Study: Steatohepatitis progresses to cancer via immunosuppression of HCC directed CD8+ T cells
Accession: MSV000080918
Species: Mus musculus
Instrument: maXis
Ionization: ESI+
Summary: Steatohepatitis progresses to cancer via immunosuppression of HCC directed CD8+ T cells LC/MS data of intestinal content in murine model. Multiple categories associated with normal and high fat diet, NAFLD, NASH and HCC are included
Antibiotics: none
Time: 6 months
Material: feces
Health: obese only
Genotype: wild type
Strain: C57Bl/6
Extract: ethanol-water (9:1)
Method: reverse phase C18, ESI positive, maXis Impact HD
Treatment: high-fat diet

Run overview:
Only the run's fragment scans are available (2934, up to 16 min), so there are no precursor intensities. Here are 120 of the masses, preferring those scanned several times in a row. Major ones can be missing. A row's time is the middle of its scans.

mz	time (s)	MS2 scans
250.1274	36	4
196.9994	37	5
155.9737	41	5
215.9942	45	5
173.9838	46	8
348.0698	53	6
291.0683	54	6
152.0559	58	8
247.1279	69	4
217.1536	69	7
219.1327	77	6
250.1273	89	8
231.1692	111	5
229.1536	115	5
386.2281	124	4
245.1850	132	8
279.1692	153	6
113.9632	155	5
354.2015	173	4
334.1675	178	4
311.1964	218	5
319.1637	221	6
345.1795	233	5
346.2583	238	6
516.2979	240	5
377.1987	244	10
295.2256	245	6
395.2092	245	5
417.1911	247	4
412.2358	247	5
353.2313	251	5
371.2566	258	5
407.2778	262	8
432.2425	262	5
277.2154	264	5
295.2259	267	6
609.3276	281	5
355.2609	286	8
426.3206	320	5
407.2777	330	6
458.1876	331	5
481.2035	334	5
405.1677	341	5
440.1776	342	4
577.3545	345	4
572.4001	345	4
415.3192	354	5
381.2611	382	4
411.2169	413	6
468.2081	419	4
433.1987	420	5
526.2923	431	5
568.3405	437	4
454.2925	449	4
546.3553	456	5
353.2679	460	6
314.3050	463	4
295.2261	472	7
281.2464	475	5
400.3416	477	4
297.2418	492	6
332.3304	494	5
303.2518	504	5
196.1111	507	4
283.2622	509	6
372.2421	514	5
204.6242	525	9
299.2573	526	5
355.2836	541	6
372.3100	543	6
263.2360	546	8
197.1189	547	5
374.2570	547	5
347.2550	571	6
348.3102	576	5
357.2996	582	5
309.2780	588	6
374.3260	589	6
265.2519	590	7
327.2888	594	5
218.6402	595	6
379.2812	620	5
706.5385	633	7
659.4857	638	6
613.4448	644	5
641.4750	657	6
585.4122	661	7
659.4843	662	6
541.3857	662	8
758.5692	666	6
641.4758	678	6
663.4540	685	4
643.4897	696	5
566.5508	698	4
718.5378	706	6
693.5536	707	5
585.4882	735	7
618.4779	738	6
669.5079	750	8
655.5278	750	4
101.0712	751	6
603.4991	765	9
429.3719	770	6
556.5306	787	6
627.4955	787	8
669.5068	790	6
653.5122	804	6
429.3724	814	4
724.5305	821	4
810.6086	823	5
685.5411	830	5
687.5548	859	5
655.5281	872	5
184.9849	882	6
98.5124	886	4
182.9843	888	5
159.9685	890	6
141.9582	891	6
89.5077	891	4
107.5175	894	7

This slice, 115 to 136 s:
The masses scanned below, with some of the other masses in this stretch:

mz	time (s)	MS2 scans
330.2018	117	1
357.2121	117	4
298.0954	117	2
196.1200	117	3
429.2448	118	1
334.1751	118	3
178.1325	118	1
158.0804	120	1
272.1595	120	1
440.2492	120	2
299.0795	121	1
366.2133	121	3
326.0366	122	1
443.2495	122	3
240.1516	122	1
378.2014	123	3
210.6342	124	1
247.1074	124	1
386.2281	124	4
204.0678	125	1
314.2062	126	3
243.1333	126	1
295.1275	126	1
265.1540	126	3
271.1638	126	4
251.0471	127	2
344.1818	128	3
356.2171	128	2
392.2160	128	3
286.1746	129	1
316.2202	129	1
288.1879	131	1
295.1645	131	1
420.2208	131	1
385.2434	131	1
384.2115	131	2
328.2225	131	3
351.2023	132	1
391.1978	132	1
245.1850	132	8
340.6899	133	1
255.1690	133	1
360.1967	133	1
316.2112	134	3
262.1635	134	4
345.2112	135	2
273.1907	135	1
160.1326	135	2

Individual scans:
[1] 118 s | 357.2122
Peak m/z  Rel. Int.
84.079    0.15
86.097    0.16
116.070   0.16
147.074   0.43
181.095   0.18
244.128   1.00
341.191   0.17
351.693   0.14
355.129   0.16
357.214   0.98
Tentative composition C16H29N4O5+.

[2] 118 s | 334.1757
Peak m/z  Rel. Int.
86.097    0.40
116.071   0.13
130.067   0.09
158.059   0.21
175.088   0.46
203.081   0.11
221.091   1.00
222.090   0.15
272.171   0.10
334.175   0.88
Ion C17H24N3O4+, likely [M+H]+ of C17H23N3O4; structure open. This scan alone may not settle the call. Confidence 0.83.

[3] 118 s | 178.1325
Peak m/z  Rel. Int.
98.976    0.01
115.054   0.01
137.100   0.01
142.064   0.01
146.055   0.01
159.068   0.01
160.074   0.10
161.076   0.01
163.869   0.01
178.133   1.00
No confident formula. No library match.

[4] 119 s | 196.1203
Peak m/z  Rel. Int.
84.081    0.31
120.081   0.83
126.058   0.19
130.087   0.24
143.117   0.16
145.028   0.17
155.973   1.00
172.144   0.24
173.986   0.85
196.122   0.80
Low-mass fragments fit 120.081 C8H10N+. No confident formula. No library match.

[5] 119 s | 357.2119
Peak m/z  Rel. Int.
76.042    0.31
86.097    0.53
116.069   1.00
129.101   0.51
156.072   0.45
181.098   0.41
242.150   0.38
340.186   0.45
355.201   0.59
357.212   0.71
Losses from the precursor: NH3 to 340.186. Tentative composition C16H29N4O5+. This scan alone may not settle the call. Confidence 0.80.

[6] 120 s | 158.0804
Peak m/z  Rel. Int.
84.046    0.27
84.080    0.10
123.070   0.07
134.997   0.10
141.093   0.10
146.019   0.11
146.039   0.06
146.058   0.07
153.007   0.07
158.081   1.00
Losses from the precursor: C2H2O3 to 84.080. Low-mass fragments fit 84.080 C5H10N+. No confident formula. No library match.

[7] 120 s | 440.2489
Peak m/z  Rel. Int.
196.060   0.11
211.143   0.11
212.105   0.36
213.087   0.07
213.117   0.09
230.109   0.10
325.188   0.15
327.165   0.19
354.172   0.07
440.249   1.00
Ion C20H34N5O6+, likely [M+H]+ of C20H33N5O6; structure open. Confidence 0.95.

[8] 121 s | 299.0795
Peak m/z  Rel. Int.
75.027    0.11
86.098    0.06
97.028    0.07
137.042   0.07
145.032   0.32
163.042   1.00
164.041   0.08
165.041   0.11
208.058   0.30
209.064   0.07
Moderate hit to 5'-Methylthioinosine, CSCC1OC(n2cnc3c(=O)nc[nH]c32)C(O)C1O; C11H14N4O4S as [M+H]+. The formula is firmer than the structure. Compound class: Nucleosides, nucleotides, and analogues / 5-deoxyribonucleosides.

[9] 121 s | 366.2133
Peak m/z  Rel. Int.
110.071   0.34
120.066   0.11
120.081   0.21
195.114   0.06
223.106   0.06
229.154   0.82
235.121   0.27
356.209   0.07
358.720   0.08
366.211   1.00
Ion C17H28N5O4+, likely [M+H]+ of C17H27N5O4; structure open. Confidence 0.71.
Possible structures for C17H27N5O4 [M+H]+ (probability): CCC(C)C(NC(=O)C1CCCN1C(=O)C(N)Cc1cnc[nH]1)C(=O)O: 21%; CC(C)CC(NC(=O)C1CCCN1C(=O)C(N)Cc1cnc[nH]1)C(=O)O: 15%; COC(=O)C(NC(=O)C1CCCN1C(=O)C(N)Cc1cnc[nH]1)C(C)C (in silico): 5%; something else: 59%

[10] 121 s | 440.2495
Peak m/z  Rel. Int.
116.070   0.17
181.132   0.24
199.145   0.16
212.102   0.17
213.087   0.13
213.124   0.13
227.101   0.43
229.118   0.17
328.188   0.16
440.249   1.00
Ion C20H34N5O6+, likely [M+H]+ of C20H33N5O6; structure open. Confidence 0.80.

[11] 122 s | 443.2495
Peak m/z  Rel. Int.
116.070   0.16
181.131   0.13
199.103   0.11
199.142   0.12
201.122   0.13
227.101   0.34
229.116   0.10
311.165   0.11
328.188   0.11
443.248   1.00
Ion C20H35N4O7+, likely [M+H]+ of C20H34N4O7; structure open. This scan alone may not settle the call. Confidence 0.75.

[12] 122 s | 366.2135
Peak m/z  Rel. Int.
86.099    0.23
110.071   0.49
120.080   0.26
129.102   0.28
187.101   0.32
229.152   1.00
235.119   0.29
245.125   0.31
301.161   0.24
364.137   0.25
Low-mass fragments fit 129.102 C6H13N2O+, 120.080 C8H10N+. No confident formula. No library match.

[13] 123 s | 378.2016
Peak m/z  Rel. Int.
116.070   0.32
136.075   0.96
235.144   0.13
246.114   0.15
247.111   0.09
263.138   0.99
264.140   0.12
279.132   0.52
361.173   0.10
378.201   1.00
[M+H]+ of C19H27N3O5; a weak lead is Val-Tyr-Pro, CC(C)C(N)C(=O)NC(Cc1ccc(O)cc1)C(=O)N1CCCC1C(=O)O or something close to it. Confidence 0.52. Likely class: Carboxylic acids and derivatives.
Possible structures for C19H27N3O5 [M+H]+ (probability): Val-Tyr-Pro, CC(C)C(N)C(=O)NC(Cc1ccc(O)cc1)C(=O)N1CCCC1C(=O)O: 13%; NCCCCC(=O)NC(Cc1ccc(O)cc1)C(=O)N1CCCC1C(=O)O (in silico): 11%; Tyr-Val-Pro, CC(C)C(NC(=O)C(N)Cc1ccc(O)cc1)C(=O)N1CCCC1C(=O)O: 7%; something else: 69%

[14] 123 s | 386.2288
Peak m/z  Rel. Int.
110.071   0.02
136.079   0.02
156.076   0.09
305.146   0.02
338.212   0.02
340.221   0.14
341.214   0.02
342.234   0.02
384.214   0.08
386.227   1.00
Tentative composition C18H32N3O6+. This scan alone may not settle the call. Confidence 0.76.

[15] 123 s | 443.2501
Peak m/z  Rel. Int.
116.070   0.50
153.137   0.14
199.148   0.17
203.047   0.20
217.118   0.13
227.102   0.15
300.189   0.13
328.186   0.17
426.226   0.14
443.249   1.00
Ion C20H35N4O7+, likely [M+H]+ of C20H34N4O7; structure open. This scan alone may not settle the call. Confidence 0.75.

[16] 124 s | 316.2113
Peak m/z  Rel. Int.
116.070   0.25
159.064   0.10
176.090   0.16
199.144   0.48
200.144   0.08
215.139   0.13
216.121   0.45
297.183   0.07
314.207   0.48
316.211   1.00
Ion C16H30NO5+, likely [M+H]+ of C16H29NO5; structure open.

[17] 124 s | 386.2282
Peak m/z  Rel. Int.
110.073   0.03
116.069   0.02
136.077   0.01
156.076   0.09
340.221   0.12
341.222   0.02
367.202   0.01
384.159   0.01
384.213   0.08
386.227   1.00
Losses from the precursor: CH2O2 to 340.221. Tentative composition C18H32N3O6+. This scan alone may not settle the call. Confidence 0.82.

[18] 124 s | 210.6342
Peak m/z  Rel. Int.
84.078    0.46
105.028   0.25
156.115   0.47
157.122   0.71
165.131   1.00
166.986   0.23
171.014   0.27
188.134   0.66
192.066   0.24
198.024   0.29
No confident formula. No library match.

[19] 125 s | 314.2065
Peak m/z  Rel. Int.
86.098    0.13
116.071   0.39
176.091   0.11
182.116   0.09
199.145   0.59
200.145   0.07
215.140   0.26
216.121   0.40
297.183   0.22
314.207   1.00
Ion formula C15H28N3O4+; adduct and structure open. This scan alone may not settle the call.

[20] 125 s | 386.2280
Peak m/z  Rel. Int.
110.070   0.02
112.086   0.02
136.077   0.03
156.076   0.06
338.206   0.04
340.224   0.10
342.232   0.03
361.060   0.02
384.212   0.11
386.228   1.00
Losses from the precursor: CH2O2 to 340.224. Tentative composition C18H32N3O6+. This scan alone may not settle the call.

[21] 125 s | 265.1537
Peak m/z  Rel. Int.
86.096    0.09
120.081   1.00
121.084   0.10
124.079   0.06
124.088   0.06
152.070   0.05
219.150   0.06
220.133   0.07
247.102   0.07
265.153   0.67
Ion C14H21N2O3+, likely [M+H]+ of C14H20N2O3; structure open. Confidence 0.93. Likely class: Carboxylic acids and derivatives.
Possible structures for C14H20N2O3 [M+H]+ (probability): Phenylalanylvaline, CC(C)C(NC(=O)C(N)Cc1ccccc1)C(=O)O: 22%; something else: 78%

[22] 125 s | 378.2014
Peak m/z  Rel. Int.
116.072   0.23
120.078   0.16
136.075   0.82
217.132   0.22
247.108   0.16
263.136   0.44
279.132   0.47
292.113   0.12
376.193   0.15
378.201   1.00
Ion C19H28N3O5+, likely [M+H]+ of C19H27N3O5; structure open.

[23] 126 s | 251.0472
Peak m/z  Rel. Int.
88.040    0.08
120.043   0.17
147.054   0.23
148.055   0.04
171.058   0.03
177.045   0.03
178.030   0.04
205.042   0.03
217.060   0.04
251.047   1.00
Losses from the precursor: H2S to 217.060, CH2O2 to 205.042. No confident formula. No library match.

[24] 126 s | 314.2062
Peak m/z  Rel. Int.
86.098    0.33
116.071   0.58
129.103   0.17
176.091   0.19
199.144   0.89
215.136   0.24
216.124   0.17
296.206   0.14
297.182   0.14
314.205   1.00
Tentative composition C15H28N3O4+. Confidence 0.70.

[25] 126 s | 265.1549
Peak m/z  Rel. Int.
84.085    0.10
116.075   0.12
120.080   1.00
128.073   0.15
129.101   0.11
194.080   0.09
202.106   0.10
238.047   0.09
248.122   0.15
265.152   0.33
Ion C14H21N2O3+, likely [M+H]+ of C14H20N2O3; structure open. Confidence 0.91. Likely class: Carboxylic acids and derivatives. This scan alone may not settle the call.

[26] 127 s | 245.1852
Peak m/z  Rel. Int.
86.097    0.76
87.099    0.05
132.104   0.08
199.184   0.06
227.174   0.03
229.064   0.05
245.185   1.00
Ion C12H25N2O3+, likely [M+H]+ of C12H24N2O3; structure open. Confidence 0.81. Likely class: Carboxylic acids and derivatives. This scan alone may not settle the call.
Possible structures for C12H24N2O3 [M+H]+ (probability): Leucylleucine, CC(C)CC(N)C(=O)NC(CC(C)C)C(=O)O: 6%; H-Leu-Ile-OH, CCC(C)C(NC(=O)C(N)CC(C)C)C(=O)O: 5%; something else: 89%

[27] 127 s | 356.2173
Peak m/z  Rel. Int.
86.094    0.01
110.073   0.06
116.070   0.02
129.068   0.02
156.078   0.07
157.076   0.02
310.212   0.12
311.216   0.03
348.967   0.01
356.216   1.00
Losses from the precursor: CH2O2 to 310.212. Tentative composition C17H30N3O5+. This scan alone may not settle the call. Confidence 0.75.

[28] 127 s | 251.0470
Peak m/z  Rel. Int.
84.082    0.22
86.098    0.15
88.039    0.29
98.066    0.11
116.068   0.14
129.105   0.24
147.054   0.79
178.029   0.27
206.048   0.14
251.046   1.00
No confident formula. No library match.

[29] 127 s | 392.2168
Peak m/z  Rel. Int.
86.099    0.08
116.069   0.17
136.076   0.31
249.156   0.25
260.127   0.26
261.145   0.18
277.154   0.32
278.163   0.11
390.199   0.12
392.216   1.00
Tentative composition C20H30N3O5+. Confidence 0.63.
Possible structures for C20H29N3O5 [M+H]+ (probability): Leu-Tyr-Pro, CC(C)CC(N)C(=O)NC(Cc1ccc(O)cc1)C(=O)N1CCCC1C(=O)O: 18%; Ile-Tyr-Pro, CCC(C)C(N)C(=O)NC(Cc1ccc(O)cc1)C(=O)N1CCCC1C(=O)O: 10%; Tyr-Ile-Pro, CCC(C)C(NC(=O)C(N)Cc1ccc(O)cc1)C(=O)N1CCCC1C(=O)O: 7%; Tyr-Leu-Pro, CC(C)CC(NC(=O)C(N)Cc1ccc(O)cc1)C(=O)N1CCCC1C(=O)O: 6%; something else: 59%

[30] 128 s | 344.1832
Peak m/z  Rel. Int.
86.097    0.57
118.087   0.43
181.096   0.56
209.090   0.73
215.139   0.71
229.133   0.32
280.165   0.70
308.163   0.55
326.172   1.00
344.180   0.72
Losses from the precursor: H2O to 326.172. No confident formula. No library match.

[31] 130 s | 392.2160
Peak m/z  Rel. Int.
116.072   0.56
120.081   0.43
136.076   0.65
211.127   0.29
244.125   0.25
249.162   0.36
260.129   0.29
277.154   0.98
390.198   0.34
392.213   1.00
Low-mass fragments fit 120.081 C8H10N+. No confident formula. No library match.

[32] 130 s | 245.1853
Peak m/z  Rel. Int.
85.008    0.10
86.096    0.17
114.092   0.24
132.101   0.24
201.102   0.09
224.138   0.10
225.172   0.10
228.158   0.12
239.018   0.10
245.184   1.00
Losses from the precursor: NH3 to 228.158. Ion C12H25N2O3+, likely [M+H]+ of C12H24N2O3; structure open.

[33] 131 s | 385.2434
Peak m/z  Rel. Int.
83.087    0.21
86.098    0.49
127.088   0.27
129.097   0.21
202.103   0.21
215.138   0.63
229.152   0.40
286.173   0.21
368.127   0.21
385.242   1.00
Ion formula C18H33N4O5+; adduct and structure open. This scan alone may not settle the call.

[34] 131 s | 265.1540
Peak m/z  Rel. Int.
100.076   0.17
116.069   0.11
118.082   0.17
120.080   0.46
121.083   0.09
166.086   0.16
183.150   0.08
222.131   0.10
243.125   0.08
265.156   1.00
Low-mass fragments fit 120.080 C8H10N+, 100.076 C5H10NO+. No confident formula. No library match.

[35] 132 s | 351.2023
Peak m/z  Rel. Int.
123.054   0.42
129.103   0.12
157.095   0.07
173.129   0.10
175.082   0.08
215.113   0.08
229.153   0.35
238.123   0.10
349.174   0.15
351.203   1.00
Ion C17H27N4O4+, likely [M+H]+ of C17H26N4O4; structure open. This scan alone may not settle the call. Confidence 0.71.

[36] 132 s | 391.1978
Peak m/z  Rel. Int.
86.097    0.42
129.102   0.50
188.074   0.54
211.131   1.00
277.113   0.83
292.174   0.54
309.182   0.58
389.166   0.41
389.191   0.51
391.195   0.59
Low-mass fragments fit 86.097 C5H12N+. No confident formula. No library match.

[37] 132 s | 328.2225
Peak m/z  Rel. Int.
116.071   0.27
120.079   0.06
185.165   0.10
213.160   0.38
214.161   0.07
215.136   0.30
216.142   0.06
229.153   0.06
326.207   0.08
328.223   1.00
Ion C16H30N3O4+, likely [M+H]+ of C16H29N3O4; structure open. This scan alone may not settle the call. Confidence 0.92.
Possible structures for C16H29N3O4 [M+H]+ (probability): Ile-Val-Pro, CCC(C)C(N)C(=O)NC(C(=O)N1CCCC1C(=O)O)C(C)C: 7%; Leu-Val-Pro, CC(C)CC(N)C(=O)NC(C(=O)N1CCCC1C(=O)O)C(C)C: 5%; something else: 88%

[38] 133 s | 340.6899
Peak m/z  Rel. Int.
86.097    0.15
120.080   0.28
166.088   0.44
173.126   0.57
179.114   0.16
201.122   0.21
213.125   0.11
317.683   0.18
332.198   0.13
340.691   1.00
Low-mass fragments fit 120.080 C8H10N+, 86.097 C5H12N+. No confident formula. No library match.

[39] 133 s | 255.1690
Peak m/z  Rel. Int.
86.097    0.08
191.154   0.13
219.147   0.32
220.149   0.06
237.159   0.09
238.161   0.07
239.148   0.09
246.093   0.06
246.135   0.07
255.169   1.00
Losses from the precursor: H2O to 237.159, 2 H2O to 219.147, CH2O2 + H2O to 191.154. No confident formula. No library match.

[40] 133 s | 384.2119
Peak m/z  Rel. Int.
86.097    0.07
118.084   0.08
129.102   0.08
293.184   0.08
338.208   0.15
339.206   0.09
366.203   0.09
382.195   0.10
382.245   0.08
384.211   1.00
Tentative composition C18H30N3O6+. This ion alone may not settle the call.

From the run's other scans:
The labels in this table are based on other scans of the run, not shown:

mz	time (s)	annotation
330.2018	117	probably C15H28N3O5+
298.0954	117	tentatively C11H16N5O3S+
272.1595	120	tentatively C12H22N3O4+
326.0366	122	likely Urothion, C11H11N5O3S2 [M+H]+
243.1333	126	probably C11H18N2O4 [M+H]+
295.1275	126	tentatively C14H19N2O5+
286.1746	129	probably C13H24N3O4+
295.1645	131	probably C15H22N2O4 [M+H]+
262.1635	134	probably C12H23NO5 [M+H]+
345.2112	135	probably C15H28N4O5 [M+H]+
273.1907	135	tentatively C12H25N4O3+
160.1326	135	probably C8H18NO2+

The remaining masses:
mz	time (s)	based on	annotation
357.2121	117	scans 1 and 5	tentatively C16H29N4O5+
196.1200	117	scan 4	unknown
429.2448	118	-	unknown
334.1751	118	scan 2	probably C17H23N3O4 [M+H]+
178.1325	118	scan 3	unknown
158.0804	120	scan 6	unknown
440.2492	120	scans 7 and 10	probably C20H33N5O6 [M+H]+
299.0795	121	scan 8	tentatively 5'-Methylthioinosine or an isomer, C11H14N4O4S [M+H]+
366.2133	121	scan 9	probably C17H27N5O4 [M+H]+
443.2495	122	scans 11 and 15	probably C20H34N4O7 [M+H]+
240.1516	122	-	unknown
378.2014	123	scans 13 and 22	tentatively Val-Tyr-Pro or an isomer, C19H27N3O5 [M+H]+
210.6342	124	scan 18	unknown
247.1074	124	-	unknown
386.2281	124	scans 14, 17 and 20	tentatively C18H32N3O6+
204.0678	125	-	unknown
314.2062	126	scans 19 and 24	probably C15H28N3O4+
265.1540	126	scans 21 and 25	probably C14H20N2O3 [M+H]+
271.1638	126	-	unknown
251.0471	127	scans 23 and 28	unknown
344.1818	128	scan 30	unknown
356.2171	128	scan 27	tentatively C17H30N3O5+
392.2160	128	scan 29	tentatively C20H30N3O5+
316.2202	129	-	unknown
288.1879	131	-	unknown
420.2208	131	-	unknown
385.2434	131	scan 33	probably C18H33N4O5+
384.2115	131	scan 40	tentatively C18H30N3O6+
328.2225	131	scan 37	probably C16H29N3O4 [M+H]+
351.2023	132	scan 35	probably C17H26N4O4 [M+H]+
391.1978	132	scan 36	unknown
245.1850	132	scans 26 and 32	probably C12H24N2O3 [M+H]+
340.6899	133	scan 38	unknown
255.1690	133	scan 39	unknown
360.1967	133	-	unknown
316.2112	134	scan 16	probably C16H29NO5 [M+H]+